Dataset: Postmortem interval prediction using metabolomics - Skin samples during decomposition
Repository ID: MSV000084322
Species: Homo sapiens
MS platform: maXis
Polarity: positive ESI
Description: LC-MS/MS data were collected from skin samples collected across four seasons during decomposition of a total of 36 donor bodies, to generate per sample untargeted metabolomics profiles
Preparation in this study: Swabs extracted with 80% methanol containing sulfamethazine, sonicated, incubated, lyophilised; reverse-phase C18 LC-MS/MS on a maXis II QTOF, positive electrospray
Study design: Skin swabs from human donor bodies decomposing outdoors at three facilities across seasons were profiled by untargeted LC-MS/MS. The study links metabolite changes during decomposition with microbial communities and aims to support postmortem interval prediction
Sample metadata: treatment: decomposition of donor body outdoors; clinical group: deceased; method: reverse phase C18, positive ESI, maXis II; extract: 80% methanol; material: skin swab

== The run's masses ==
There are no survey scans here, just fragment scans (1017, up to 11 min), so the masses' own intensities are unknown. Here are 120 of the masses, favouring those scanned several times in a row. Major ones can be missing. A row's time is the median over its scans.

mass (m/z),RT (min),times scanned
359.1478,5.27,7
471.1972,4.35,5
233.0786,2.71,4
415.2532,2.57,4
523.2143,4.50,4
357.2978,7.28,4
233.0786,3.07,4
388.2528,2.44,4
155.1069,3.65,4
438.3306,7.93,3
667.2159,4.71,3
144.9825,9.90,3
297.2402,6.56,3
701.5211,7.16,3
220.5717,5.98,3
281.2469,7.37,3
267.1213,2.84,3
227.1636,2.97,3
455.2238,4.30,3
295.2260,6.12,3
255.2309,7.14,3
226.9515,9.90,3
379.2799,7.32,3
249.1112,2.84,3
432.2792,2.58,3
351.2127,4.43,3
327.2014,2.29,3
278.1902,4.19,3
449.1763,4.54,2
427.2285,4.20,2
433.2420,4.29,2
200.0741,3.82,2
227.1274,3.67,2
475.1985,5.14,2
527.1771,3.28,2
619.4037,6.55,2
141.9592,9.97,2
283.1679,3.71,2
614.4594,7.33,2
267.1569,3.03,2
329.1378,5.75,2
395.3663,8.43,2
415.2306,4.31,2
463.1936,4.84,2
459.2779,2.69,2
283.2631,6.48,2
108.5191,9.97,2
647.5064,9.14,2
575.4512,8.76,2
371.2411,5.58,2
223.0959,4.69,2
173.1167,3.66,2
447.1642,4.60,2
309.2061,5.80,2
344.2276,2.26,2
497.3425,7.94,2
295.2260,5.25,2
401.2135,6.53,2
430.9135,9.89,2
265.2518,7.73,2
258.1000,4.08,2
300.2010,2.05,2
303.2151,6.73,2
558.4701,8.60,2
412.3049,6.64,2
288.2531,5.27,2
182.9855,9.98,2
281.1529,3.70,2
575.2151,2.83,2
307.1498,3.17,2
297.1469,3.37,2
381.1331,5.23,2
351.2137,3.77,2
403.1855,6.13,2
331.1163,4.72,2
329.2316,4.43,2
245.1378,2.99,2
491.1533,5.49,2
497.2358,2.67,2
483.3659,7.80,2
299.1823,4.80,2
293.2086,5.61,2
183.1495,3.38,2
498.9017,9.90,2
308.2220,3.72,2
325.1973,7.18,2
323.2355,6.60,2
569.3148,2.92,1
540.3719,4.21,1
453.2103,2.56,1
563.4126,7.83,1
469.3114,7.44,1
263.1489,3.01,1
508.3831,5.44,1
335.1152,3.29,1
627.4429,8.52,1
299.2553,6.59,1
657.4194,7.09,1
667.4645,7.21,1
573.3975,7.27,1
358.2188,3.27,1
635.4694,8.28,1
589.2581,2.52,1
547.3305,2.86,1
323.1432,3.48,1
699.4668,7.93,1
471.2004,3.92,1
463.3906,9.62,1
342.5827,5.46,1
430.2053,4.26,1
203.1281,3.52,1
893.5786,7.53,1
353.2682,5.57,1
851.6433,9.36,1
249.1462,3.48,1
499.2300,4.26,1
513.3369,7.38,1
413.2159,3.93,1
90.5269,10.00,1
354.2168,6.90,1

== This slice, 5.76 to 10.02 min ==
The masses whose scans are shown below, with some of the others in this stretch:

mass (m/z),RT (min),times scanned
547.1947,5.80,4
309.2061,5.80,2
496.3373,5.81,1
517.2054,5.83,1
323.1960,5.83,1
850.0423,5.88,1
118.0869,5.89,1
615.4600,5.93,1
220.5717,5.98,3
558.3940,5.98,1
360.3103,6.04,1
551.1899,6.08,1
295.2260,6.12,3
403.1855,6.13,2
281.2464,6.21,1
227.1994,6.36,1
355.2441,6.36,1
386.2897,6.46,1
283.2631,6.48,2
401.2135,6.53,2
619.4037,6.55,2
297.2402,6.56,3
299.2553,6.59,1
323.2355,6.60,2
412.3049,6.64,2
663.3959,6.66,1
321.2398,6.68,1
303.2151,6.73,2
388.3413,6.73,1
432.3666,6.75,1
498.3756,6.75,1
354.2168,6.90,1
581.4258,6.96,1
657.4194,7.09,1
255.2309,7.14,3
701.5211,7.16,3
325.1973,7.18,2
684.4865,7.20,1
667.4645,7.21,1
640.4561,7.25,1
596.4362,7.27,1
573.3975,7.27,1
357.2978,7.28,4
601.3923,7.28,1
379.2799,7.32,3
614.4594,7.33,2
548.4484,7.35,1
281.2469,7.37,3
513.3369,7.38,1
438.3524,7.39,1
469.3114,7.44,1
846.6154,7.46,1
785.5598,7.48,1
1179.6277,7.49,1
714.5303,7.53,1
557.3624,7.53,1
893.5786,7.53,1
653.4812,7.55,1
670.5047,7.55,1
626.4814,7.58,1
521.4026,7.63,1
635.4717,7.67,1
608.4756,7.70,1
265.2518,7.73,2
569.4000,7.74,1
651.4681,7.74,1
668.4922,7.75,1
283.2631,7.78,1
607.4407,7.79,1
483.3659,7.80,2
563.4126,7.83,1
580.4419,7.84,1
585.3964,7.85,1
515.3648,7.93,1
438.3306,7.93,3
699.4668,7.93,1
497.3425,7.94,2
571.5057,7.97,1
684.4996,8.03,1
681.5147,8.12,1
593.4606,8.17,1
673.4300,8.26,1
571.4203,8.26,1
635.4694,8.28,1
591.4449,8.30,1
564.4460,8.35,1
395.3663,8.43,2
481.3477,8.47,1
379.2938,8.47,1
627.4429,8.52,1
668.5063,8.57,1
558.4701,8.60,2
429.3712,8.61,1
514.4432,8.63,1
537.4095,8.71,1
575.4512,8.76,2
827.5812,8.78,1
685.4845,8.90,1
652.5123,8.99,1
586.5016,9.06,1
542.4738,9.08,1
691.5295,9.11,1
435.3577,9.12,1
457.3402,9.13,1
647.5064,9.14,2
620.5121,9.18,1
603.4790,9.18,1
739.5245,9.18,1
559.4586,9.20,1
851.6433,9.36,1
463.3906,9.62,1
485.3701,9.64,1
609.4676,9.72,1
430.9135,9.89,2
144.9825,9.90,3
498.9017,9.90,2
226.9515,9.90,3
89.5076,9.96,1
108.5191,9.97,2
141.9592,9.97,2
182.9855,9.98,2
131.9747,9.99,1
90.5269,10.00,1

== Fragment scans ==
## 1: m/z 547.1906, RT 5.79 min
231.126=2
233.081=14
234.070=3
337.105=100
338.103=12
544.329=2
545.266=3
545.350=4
Candidate ion formulas, none certain: C26H31N2O11+, score 0.09. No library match.

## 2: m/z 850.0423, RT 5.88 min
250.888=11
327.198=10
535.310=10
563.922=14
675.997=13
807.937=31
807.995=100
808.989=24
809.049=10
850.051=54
Precursor loses C3H6 to 807.995. No confident formula. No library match.

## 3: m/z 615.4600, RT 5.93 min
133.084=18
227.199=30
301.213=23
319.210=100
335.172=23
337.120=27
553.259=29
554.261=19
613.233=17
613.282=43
The ion is C36H64NaO6+. This scan alone may not settle the call. Much of the strong signal is not assigned to this ion.

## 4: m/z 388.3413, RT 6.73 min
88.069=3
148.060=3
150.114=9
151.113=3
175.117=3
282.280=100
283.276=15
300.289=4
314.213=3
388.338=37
Best ion formula, uncertain: C22H46NO4+.
Chance of each structure for C22H45NO4 [M+H]+:
- 14% N-[2-[2-(2-hydroxyethoxy)ethoxy]ethyl]hexadecanamide, CCCCCCCCCCCCCCCC(=O)NCCOCCOCCO
- 86% not listed
Annotated peaks:
- 282.280 C18H36NO+
- 300.289 C18H38NO2+ loss of C4H8O2
- 388.338 C22H46NO4+ precursor

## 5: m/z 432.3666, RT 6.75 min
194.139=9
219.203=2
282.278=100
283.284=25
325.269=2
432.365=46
Best ion formula, uncertain: C24H50NO5+.
Chance of each structure for C24H49NO5 [M+H]+:
- 11% CCCCCCCCCCCCCCCC(=O)NCCOCCOCCOCCO
- 89% not listed
Annotated peaks:
- 194.139 C8H20NO4+
- 282.278 C18H36NO+
- 432.365 C24H50NO5+ precursor

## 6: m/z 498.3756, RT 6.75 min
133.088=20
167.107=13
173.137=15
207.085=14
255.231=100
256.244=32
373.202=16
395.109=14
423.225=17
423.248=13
Best ion formula, uncertain: C28H52NO6+. This scan alone may not settle the call.
Annotated peaks:
- 167.107 C10H15O2+
- 207.085 C8H15O6+
- 255.231 C16H31O2+

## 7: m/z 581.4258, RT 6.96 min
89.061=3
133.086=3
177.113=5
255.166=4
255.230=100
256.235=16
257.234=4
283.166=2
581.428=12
[M+H]+ of C30H60O10; a weak lead is CCCCCCCCCCCCCC(=O)OCCOCCOCCOCCOCCOCCOCCOCCO or something close to it.
Annotated peaks:
- 177.113 C8H17O4+
- 255.230 C16H31O2+
- 581.428 C30H61O10+ precursor

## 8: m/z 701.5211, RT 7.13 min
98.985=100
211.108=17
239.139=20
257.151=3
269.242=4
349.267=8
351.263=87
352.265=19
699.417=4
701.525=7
Best ion formula, uncertain: C36H79O8P2+.
Annotated peaks:
- 98.985 H4O4P+
- 211.108 C8H20O4P+
- 239.139 C10H24O4P+
- 351.263 C18H40O4P+
- 701.525 C36H79O8P2+ precursor

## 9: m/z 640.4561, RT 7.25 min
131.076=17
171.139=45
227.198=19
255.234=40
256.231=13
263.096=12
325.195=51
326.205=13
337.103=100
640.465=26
Best ion formula, uncertain: C32H66NO11+. This scan alone may not settle the call.

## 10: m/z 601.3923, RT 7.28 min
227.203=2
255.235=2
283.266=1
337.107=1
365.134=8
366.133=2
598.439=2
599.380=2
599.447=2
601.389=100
The ion is C30H58NaO10+. Another ion of the same compound would help confirm this.

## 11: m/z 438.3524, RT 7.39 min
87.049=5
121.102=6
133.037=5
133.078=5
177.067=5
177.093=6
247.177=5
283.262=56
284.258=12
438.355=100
Small ions: 121.102 C9H13+. No confident formula. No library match.

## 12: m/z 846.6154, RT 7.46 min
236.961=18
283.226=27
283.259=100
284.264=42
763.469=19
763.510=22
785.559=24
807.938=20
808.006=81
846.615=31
Best ion formula, uncertain: C42H88NO15+. This scan alone may not settle the call. Much of the strong signal is not assigned to this ion.

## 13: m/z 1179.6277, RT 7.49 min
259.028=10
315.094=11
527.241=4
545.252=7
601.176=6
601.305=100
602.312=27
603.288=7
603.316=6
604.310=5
Best ion formula, uncertain: C56H102NaO20P2+. Another ion of the same compound would help confirm this. Much of the strong signal is not assigned to this ion.

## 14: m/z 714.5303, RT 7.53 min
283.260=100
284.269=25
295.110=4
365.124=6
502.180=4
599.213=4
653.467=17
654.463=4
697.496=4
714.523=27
Best ion formula, uncertain: C36H76NO12+. This scan alone may not settle the call. Much of the strong signal is not assigned to this ion.

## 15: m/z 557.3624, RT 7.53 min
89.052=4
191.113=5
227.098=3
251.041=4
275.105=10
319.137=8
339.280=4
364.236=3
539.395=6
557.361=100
No confident formula. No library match.

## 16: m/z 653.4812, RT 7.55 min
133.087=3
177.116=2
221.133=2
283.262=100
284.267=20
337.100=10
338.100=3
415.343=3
[M+H]+ of C34H68O11; a weak lead is CCCCCCCCCCCCCCCC(=O)OCCOCCOCCOCCOCCOCCOCCOCCOCCO or something close to it.
Annotated peaks:
- 283.262 C18H35O2+

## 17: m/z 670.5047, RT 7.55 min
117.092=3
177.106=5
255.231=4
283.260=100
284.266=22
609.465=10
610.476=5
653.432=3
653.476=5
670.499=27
Elutes with scan 16, and together they fit one molecule, C34H68O11, as [M+H]+ there and [M+NH4]+ here. The ion is then C34H72NO11+.
Annotated peaks:
- 283.260 C18H35O2+

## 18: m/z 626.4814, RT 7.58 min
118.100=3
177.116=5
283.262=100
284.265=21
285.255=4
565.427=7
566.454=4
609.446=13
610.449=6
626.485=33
[M+NH4]+ of C32H64O10; a weak lead is CCCCCCCCCCCCCCCC(=O)OCCOCCOCCOCCOCCOCCOCCOCCO or something close to it. This scan alone may not settle the call.
Annotated peaks:
- 283.262 C18H35O2+
- 565.427 C30H61O9+ loss of C2H7NO
- 626.485 C32H68NO10+ precursor

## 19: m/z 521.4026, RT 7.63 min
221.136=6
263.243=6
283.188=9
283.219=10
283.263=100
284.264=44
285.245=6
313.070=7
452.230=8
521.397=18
Best ion formula, uncertain: C28H57O8+.
Chance of each structure for C28H56O8 [M+H]+:
- 7% CCCCCCCC(OC(O)COCCOCCOCCOCCOCCO)=C(C)CCCCCC
- 6% CCCCCCCCCCCCCCCC(=O)OCCOCCOCCOCCOCCOCCO
- 87% not listed
Annotated peaks:
- 283.188 C16H27O4+
- 283.263 C18H35O2+
- 285.245 C17H33O3+

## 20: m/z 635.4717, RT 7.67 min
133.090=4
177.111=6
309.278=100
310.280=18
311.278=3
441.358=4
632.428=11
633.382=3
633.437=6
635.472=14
[M+H]+ of C34H66O10; a weak lead is CCCCCCCCC=CCCCCCCCC(=O)OCCOCCOCCOCCOCCOCCOCCOCCO or something close to it.
Annotated peaks:
- 309.278 C20H37O2+
- 635.472 C34H67O10+ precursor

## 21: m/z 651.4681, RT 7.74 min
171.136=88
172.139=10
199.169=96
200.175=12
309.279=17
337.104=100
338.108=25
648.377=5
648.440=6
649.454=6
Best ion formula, uncertain: C34H67O11+.

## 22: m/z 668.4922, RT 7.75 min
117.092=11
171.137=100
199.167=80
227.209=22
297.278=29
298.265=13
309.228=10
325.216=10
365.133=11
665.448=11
Likely formula C34H66O11 ([M+NH4]+, ion C34H70NO11+). This scan alone may not settle the call.
Chance of each structure for C34H66O11 [M+NH4]+:
- 42% CCCCCCCCCC(=O)OCCOCCOCCOCCOCCOCCOCCOCCOC(=O)CCCCCCC
- 14% CCCCCCCCCC(=O)OCCOCCOCCOCCOCCOCCOCCOCCOC(=O)C(CC)CCCC
- 44% not listed
Annotated peaks:
- 117.092 C6H13O2+
- 171.137 C10H19O2+
- 199.167 C12H23O2+
- 297.278 C19H37O2+
- 309.228 C15H33O6+
- 325.216 C22H29O2+

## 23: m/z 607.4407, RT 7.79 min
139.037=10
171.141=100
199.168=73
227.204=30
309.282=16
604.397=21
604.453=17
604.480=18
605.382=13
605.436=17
Best ion formula, uncertain: C32H63O10+. This scan alone may not settle the call. Much of the strong signal is not assigned to this ion.

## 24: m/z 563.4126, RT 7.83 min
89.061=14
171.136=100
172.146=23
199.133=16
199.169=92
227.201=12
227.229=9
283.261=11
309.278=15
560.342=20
Small ions: 89.061 C4H9O2+. No confident formula. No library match.

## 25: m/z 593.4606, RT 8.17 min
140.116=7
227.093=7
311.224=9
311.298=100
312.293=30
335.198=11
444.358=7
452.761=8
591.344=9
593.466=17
[M+H]+ of C32H64O9; a weak lead is CCCCCCCCCCCCCCCCCC(=O)OCCOCCOCCOCCOCCOCCOCCO or something close to it. This scan alone may not settle the call.
Annotated peaks:
- 227.093 C11H15O5+
- 311.224 C18H31O4+
- 311.298 C20H39O2+
- 593.466 C32H65O9+ precursor

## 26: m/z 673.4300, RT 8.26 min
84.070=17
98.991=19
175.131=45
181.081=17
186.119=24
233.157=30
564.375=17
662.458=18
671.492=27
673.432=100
Best ion formula, uncertain: C34H66KO10+. Another ion of the same compound would help confirm this.

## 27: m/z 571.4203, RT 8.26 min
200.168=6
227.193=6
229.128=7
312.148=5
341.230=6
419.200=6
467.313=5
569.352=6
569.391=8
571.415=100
Best ion formula, uncertain: C30H60NaO8+. Another ion of the same compound would help confirm this.

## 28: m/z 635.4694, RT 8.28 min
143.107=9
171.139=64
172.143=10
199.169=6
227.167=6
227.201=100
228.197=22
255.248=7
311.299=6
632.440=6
[M+H]+ of C34H66O10; a weak lead is CCCCCCCCCCCC(=O)OCCOCCOCCOCCOCCOCCOCCOC(=O)CCCCCCC or something close to it. This scan alone may not settle the call.
Annotated peaks:
- 143.107 C8H15O2+
- 171.139 C10H19O2+
- 199.169 C12H23O2+
- 227.201 C14H27O2+

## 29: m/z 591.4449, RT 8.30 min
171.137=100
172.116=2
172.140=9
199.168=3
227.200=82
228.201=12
[M+H]+ of C32H62O9; probably CCCCCCCCCCCC(=O)OCCOCCOCCOCCOCCOCCOC(=O)CCCCCCC or a near isomer.
Annotated peaks:
- 171.137 C10H19O2+
- 227.200 C14H27O2+

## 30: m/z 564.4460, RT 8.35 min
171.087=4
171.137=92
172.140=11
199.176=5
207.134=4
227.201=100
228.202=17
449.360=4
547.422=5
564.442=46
[M+NH4]+ of C30H58O8; a weak lead is CCCCCCCCCCCC(=O)OCCOCCOCCOCCOCCOC(=O)CCCCCCC or something close to it.
Annotated peaks:
- 171.137 C10H19O2+
- 227.201 C14H27O2+
- 547.422 C30H59O8+ loss of NH3
- 564.442 C30H62NO8+ precursor

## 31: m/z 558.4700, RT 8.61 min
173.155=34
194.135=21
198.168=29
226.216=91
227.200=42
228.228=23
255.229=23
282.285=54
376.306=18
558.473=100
Best ion formula, uncertain: C32H64NO6+.
Annotated peaks:
- 173.155 C10H21O2+
- 226.216 C14H28NO+
- 227.200 C14H27O2+
- 376.306 C20H42NO5+
- 558.473 C32H64NO6+ precursor

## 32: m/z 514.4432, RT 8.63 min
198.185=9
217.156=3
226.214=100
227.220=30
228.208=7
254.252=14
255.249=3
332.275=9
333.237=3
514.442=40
Likely formula C30H59NO5 ([M+H]+, ion C30H60NO5+). This scan alone may not settle the call.
Chance of each structure for C30H59NO5 [M+H]+:
- 13% CCCCCCCCCCCC(=O)NCCOCCOCCOC(=O)CCCCCCCCCCC (in silico)
- 87% not listed
Annotated peaks:
- 198.185 C12H24NO+
- 226.214 C14H28NO+
- 514.442 C30H60NO5+ precursor

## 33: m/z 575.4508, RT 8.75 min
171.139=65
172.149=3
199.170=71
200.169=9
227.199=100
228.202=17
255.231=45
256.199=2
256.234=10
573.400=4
Best ion formula, uncertain: C32H63O8+.
Chance of each structure for C32H62O8 [M+H]+:
- 16% CCCCCCCCCCCCCC(=O)OCCOCCOCCOCCOCCOC(=O)CCCCCCC (in silico)
- 84% not listed
Annotated peaks:
- 171.139 C10H19O2+
- 199.170 C12H23O2+
- 227.199 C14H27O2+
- 255.231 C16H31O2+

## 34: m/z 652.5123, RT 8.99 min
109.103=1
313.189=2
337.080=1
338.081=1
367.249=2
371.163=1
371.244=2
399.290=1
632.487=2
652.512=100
Small ions: 109.103 C8H13+. No confident formula. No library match.

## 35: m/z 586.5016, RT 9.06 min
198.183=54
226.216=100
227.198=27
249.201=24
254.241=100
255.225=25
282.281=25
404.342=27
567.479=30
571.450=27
Best ion formula, uncertain: C34H68NO6+.

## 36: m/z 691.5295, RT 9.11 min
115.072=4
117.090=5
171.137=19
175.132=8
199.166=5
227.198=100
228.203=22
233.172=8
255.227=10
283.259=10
[M+H]+ of C38H74O10; a weak lead is CCCCCCCCCCCCCCCC(=O)OCCOCCOCCOCCOCCOCCOCCOC(=O)CCCCCCC or something close to it. This scan alone may not settle the call.
Chance of each structure for C38H74O10 [M+H]+:
- 32% CCCCCCCCCCCCCCCC(=O)OCCOCCOCCOCCOCCOCCOCCOC(=O)CCCCCCC
- 8% CCCCCCCCCCCCCCCC(=O)OCCOCCOCCOCCOCCOCCOCCOC(=O)C(CC)CCCC
- 60% not listed
Annotated peaks:
- 117.090 C6H13O2+
- 171.137 C10H19O2+
- 175.132 C9H19O3+
- 227.198 C14H27O2+

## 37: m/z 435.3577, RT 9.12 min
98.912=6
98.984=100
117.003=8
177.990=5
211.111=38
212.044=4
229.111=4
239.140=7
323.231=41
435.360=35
Tentatively Tris(2-ethylhexyl)phosphate, CCCCC(CC)COP(=O)(OCC(CC)CCCC)OCC(CC)CCCC (C24H51O4P, [M+H]+). This scan alone may not settle the call.
Chance of each structure for C24H51O4P [M+H]+:
- 53% Tris(2-ethylhexyl)phosphate, CCCCC(CC)COP(=O)(OCC(CC)CCCC)OCC(CC)CCCC
- 9% trioctyl phosphate, CCCCCCCCOP(=O)(OCCCCCCCC)OCCCCCCCC
- 38% not listed
Annotated peaks:
- 98.984 H4O4P+
- 239.140 C10H24O4P+
- 435.360 C24H52O4P+ precursor

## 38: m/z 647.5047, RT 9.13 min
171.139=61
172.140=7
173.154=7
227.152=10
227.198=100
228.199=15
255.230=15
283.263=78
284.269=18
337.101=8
Best ion formula, uncertain: C36H71O9+. This scan alone may not settle the call.
Annotated peaks:
- 171.139 C10H19O2+
- 173.154 C10H21O2+
- 227.198 C14H27O2+
- 255.230 C16H31O2+
- 283.263 C18H35O2+

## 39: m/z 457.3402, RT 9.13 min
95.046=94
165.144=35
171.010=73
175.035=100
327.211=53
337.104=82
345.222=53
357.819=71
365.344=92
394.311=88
Appears at about the same time as scan 37, and the two masses fit one molecule, C24H51O4P, as [M+H]+ there and [M+Na]+ here. So this ion is probably C24H51NaO4P+.

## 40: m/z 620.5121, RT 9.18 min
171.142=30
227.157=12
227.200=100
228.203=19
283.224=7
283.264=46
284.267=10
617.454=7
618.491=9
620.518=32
Likely formula C34H66O8 ([M+NH4]+, ion C34H70NO8+). This scan alone may not settle the call.
Chance of each structure for C34H66O8 [M+NH4]+:
- 26% CCCCCCCCCCCC(=O)OCCOCCOCCOCCOCCOC(=O)CCCCCCCCCCC
- 25% CCCCCCCCCCCCCCCC(=O)OCCOCCOCCOCCOCCOC(=O)CCCCCCC
- 3% CCCCCCCCCCCCCCCC(=O)OCCOCCOCCOCCOCCOC(=O)C(CC)CCCC
- 46% not listed
Annotated peaks:
- 227.200 C14H27O2+
- 283.224 C17H31O3+
- 283.264 C18H35O2+

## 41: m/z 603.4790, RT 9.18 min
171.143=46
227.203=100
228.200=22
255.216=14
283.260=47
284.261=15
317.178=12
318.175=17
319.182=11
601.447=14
Best ion formula, uncertain: C34H67O8+. Another ion of the same compound would help confirm this. Much of the strong signal is not assigned to this ion.

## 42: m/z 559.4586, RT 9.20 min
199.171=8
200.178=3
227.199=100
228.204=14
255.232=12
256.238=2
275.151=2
Best ion formula, uncertain: C32H63O7+.
Chance of each structure for C32H62O7 [M+H]+:
- 43% CCCCCCCCCCCC(=O)OCCOCCOCCOCCOC(=O)CCCCCCCCCCC
- 57% not listed
Annotated peaks:
- 199.171 C12H23O2+
- 227.199 C14H27O2+
- 255.232 C16H31O2+

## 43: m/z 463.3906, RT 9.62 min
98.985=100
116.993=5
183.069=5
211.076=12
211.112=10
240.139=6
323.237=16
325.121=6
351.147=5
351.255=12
Candidate ion formulas, none certain: C26H56O4P+, score 0.10. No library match.

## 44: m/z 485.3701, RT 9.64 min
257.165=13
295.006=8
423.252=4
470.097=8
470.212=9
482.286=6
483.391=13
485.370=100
The ion is C26H55NaO4P+. Another ion of the same compound would help confirm this.

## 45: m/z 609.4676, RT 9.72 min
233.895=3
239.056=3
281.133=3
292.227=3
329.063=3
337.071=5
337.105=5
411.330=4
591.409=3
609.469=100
Best ion formula, uncertain: C34H66NaO7+. Another ion of the same compound would help confirm this.

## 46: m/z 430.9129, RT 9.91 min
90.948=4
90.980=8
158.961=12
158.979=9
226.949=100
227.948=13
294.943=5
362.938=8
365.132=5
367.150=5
Reads as salt cluster ion.

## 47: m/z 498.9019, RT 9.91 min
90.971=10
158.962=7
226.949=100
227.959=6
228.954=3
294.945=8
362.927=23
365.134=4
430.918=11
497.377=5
Reads as salt cluster ion.

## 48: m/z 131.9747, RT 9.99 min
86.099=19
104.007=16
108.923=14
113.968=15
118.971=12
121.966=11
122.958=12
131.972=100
Reads as inorganic or metal-containing ion. This scan alone may not settle the call.

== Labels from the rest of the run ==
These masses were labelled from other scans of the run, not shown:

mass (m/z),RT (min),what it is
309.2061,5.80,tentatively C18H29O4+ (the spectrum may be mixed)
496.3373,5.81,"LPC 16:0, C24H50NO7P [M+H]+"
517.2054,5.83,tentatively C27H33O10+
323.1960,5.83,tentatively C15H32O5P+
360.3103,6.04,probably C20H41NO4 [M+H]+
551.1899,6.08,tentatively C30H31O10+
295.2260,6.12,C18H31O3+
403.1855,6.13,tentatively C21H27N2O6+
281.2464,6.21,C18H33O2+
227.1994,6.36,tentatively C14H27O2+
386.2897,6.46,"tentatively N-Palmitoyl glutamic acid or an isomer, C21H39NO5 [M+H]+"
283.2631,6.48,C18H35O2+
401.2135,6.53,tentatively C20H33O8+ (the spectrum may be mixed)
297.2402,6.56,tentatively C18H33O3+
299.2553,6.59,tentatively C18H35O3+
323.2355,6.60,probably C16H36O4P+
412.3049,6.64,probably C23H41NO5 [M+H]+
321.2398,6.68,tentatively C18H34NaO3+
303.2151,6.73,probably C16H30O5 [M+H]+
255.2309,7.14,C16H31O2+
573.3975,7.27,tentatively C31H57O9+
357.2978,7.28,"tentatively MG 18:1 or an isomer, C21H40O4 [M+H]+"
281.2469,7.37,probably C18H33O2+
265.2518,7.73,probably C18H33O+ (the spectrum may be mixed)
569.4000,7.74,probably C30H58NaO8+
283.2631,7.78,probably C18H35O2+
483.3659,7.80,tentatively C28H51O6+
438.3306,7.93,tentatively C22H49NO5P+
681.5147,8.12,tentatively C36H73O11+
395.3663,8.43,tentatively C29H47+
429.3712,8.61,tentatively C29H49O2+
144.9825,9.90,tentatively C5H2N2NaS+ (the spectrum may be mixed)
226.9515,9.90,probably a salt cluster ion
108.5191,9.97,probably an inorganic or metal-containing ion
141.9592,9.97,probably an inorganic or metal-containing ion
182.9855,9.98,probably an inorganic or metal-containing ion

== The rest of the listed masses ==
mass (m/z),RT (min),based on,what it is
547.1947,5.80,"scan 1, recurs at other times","unassigned (perhaps background, or a peak's tail)"
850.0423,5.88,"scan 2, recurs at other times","unassigned (perhaps background, or a peak's tail)"
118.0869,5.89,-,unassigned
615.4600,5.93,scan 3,probably C36H64NaO6+ (the spectrum may be mixed)
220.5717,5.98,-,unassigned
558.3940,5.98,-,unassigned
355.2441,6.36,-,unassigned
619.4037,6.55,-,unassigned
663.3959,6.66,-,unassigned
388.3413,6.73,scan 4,tentatively C22H46NO4+
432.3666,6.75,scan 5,tentatively C24H50NO5+
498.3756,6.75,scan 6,tentatively C28H52NO6+
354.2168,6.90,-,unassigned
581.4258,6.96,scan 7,"tentatively CCCCCCCCCCCCCC(=O)OCCOCCOCCOCCOCCOCCOCCOCCO or an isomer, C30H60O10 [M+H]+, usually a lab contaminant"
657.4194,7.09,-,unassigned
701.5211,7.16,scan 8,tentatively C36H79O8P2+
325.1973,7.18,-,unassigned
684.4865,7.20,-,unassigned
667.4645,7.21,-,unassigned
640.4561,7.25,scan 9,tentatively C32H66NO11+
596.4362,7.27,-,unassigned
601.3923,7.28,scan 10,probably C30H58NaO10+
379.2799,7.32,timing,probably [M+Na]+ of the molecule that gives 357.2978 (tentatively MG 18:1 or an isomer)
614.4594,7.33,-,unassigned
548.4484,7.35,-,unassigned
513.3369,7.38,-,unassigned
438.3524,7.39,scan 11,unassigned
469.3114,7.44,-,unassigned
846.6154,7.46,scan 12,tentatively C42H88NO15+ (the spectrum may be mixed)
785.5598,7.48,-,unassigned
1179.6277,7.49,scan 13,tentatively C56H102NaO20P2+ (the spectrum may be mixed)
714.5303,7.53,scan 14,tentatively C36H76NO12+ (the spectrum may be mixed)
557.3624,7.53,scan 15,unassigned
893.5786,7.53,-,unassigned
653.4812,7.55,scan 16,"tentatively CCCCCCCCCCCCCCCC(=O)OCCOCCOCCOCCOCCOCCOCCOCCOCCO or an isomer, C34H68O11 [M+H]+, usually a lab contaminant"
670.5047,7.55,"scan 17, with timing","probably [M+NH4]+ of the molecule that gives 653.4812 (C34H68O11), usually a lab contaminant"
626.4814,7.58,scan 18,"tentatively CCCCCCCCCCCCCCCC(=O)OCCOCCOCCOCCOCCOCCOCCOCCO or an isomer, C32H64O10 [M+NH4]+, usually a lab contaminant"
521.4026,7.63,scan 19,tentatively C28H57O8+
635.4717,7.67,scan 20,"tentatively CCCCCCCCC=CCCCCCCCC(=O)OCCOCCOCCOCCOCCOCCOCCOCCO or an isomer, C34H66O10 [M+H]+, usually a lab contaminant"
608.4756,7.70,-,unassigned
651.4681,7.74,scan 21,tentatively C34H67O11+
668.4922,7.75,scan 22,probably C34H66O11 [M+NH4]+
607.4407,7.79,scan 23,tentatively C32H63O10+ (the spectrum may be mixed)
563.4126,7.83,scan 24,unassigned
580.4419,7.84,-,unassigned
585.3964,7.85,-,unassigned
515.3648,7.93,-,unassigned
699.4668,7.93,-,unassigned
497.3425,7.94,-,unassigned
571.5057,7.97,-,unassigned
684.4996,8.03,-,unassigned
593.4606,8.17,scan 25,"tentatively CCCCCCCCCCCCCCCCCC(=O)OCCOCCOCCOCCOCCOCCOCCO or an isomer, C32H64O9 [M+H]+, usually a lab contaminant"
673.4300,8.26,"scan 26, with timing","probably [M+K]+ of the molecule that gives 635.4694 (C34H66O10), usually a lab contaminant"
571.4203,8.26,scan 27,tentatively C30H60NaO8+
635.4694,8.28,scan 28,"tentatively CCCCCCCCCCCC(=O)OCCOCCOCCOCCOCCOCCOCCOC(=O)CCCCCCC or an isomer, C34H66O10 [M+H]+, usually a lab contaminant"
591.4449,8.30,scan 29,"likely CCCCCCCCCCCC(=O)OCCOCCOCCOCCOCCOCCOC(=O)CCCCCCC or an isomer, C32H62O9 [M+H]+, usually a lab contaminant"
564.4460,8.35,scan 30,"tentatively CCCCCCCCCCCC(=O)OCCOCCOCCOCCOCCOC(=O)CCCCCCC or an isomer, C30H58O8 [M+NH4]+, usually a lab contaminant"
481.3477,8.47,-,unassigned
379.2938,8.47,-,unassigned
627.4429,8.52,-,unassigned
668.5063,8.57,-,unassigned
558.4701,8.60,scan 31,tentatively C32H64NO6+
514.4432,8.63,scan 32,probably C30H59NO5 [M+H]+
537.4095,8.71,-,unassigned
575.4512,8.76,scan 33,tentatively C32H63O8+
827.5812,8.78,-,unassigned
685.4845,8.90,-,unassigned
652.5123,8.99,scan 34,unassigned
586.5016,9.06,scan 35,"tentatively C34H68NO6+, in a PEG-type series, so probably a contaminant"
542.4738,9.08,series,"likely a PEG-type polymer or detergent, one of a series with steps of C2H4O"
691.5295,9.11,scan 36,"tentatively CCCCCCCCCCCCCCCC(=O)OCCOCCOCCOCCOCCOCCOCCOC(=O)CCCCCCC or an isomer, C38H74O10 [M+H]+, usually a lab contaminant"
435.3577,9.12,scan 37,"tentatively Tris(2-ethylhexyl)phosphate, C24H51O4P [M+H]+, usually a lab contaminant"
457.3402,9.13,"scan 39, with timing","probably [M+Na]+ of the molecule that gives 435.3577 (tentatively Tris(2-ethylhexyl)phosphate), usually a lab contaminant"
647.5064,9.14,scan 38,tentatively C36H71O9+
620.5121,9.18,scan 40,probably C34H66O8 [M+NH4]+
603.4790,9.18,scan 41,tentatively C34H67O8+ (the spectrum may be mixed)
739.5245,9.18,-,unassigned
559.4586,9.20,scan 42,tentatively C32H63O7+
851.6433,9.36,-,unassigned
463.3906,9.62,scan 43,unassigned
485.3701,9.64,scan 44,probably C26H55NaO4P+
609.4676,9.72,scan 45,tentatively C34H66NaO7+
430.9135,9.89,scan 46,probably a salt cluster ion
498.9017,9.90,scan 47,probably a salt cluster ion
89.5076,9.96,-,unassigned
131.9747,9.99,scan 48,probably an inorganic or metal-containing ion
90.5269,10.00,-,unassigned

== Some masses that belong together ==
- At 7.28 min, 2 masses probably come from one molecule, tentatively MG 18:1 or an isomer (C21H40O4): 357.2978 [M+H]+ and 379.2799 [M+Na]+.
- At 7.55 min, 2 masses probably come from one molecule, tentatively CCCCCCCCCCCCCCCC(=O)OCCOCCOCCOCCOCCOCCOCCOCCOCCO or an isomer (C34H68O11), usually a lab contaminant: 653.4812 [M+H]+ and 670.5047 [M+NH4]+.
- At 8.28 min, 2 masses probably come from one molecule, tentatively CCCCCCCCCCCC(=O)OCCOCCOCCOCCOCCOCCOCCOC(=O)CCCCCCC or an isomer (C34H66O10), usually a lab contaminant: 635.4694 [M+H]+ and 673.4300 [M+K]+.
- At 9.12 min, 2 masses probably come from one molecule, tentatively Tris(2-ethylhexyl)phosphate (C24H51O4P), usually a lab contaminant: 435.3577 [M+H]+ and 457.3402 [M+Na]+.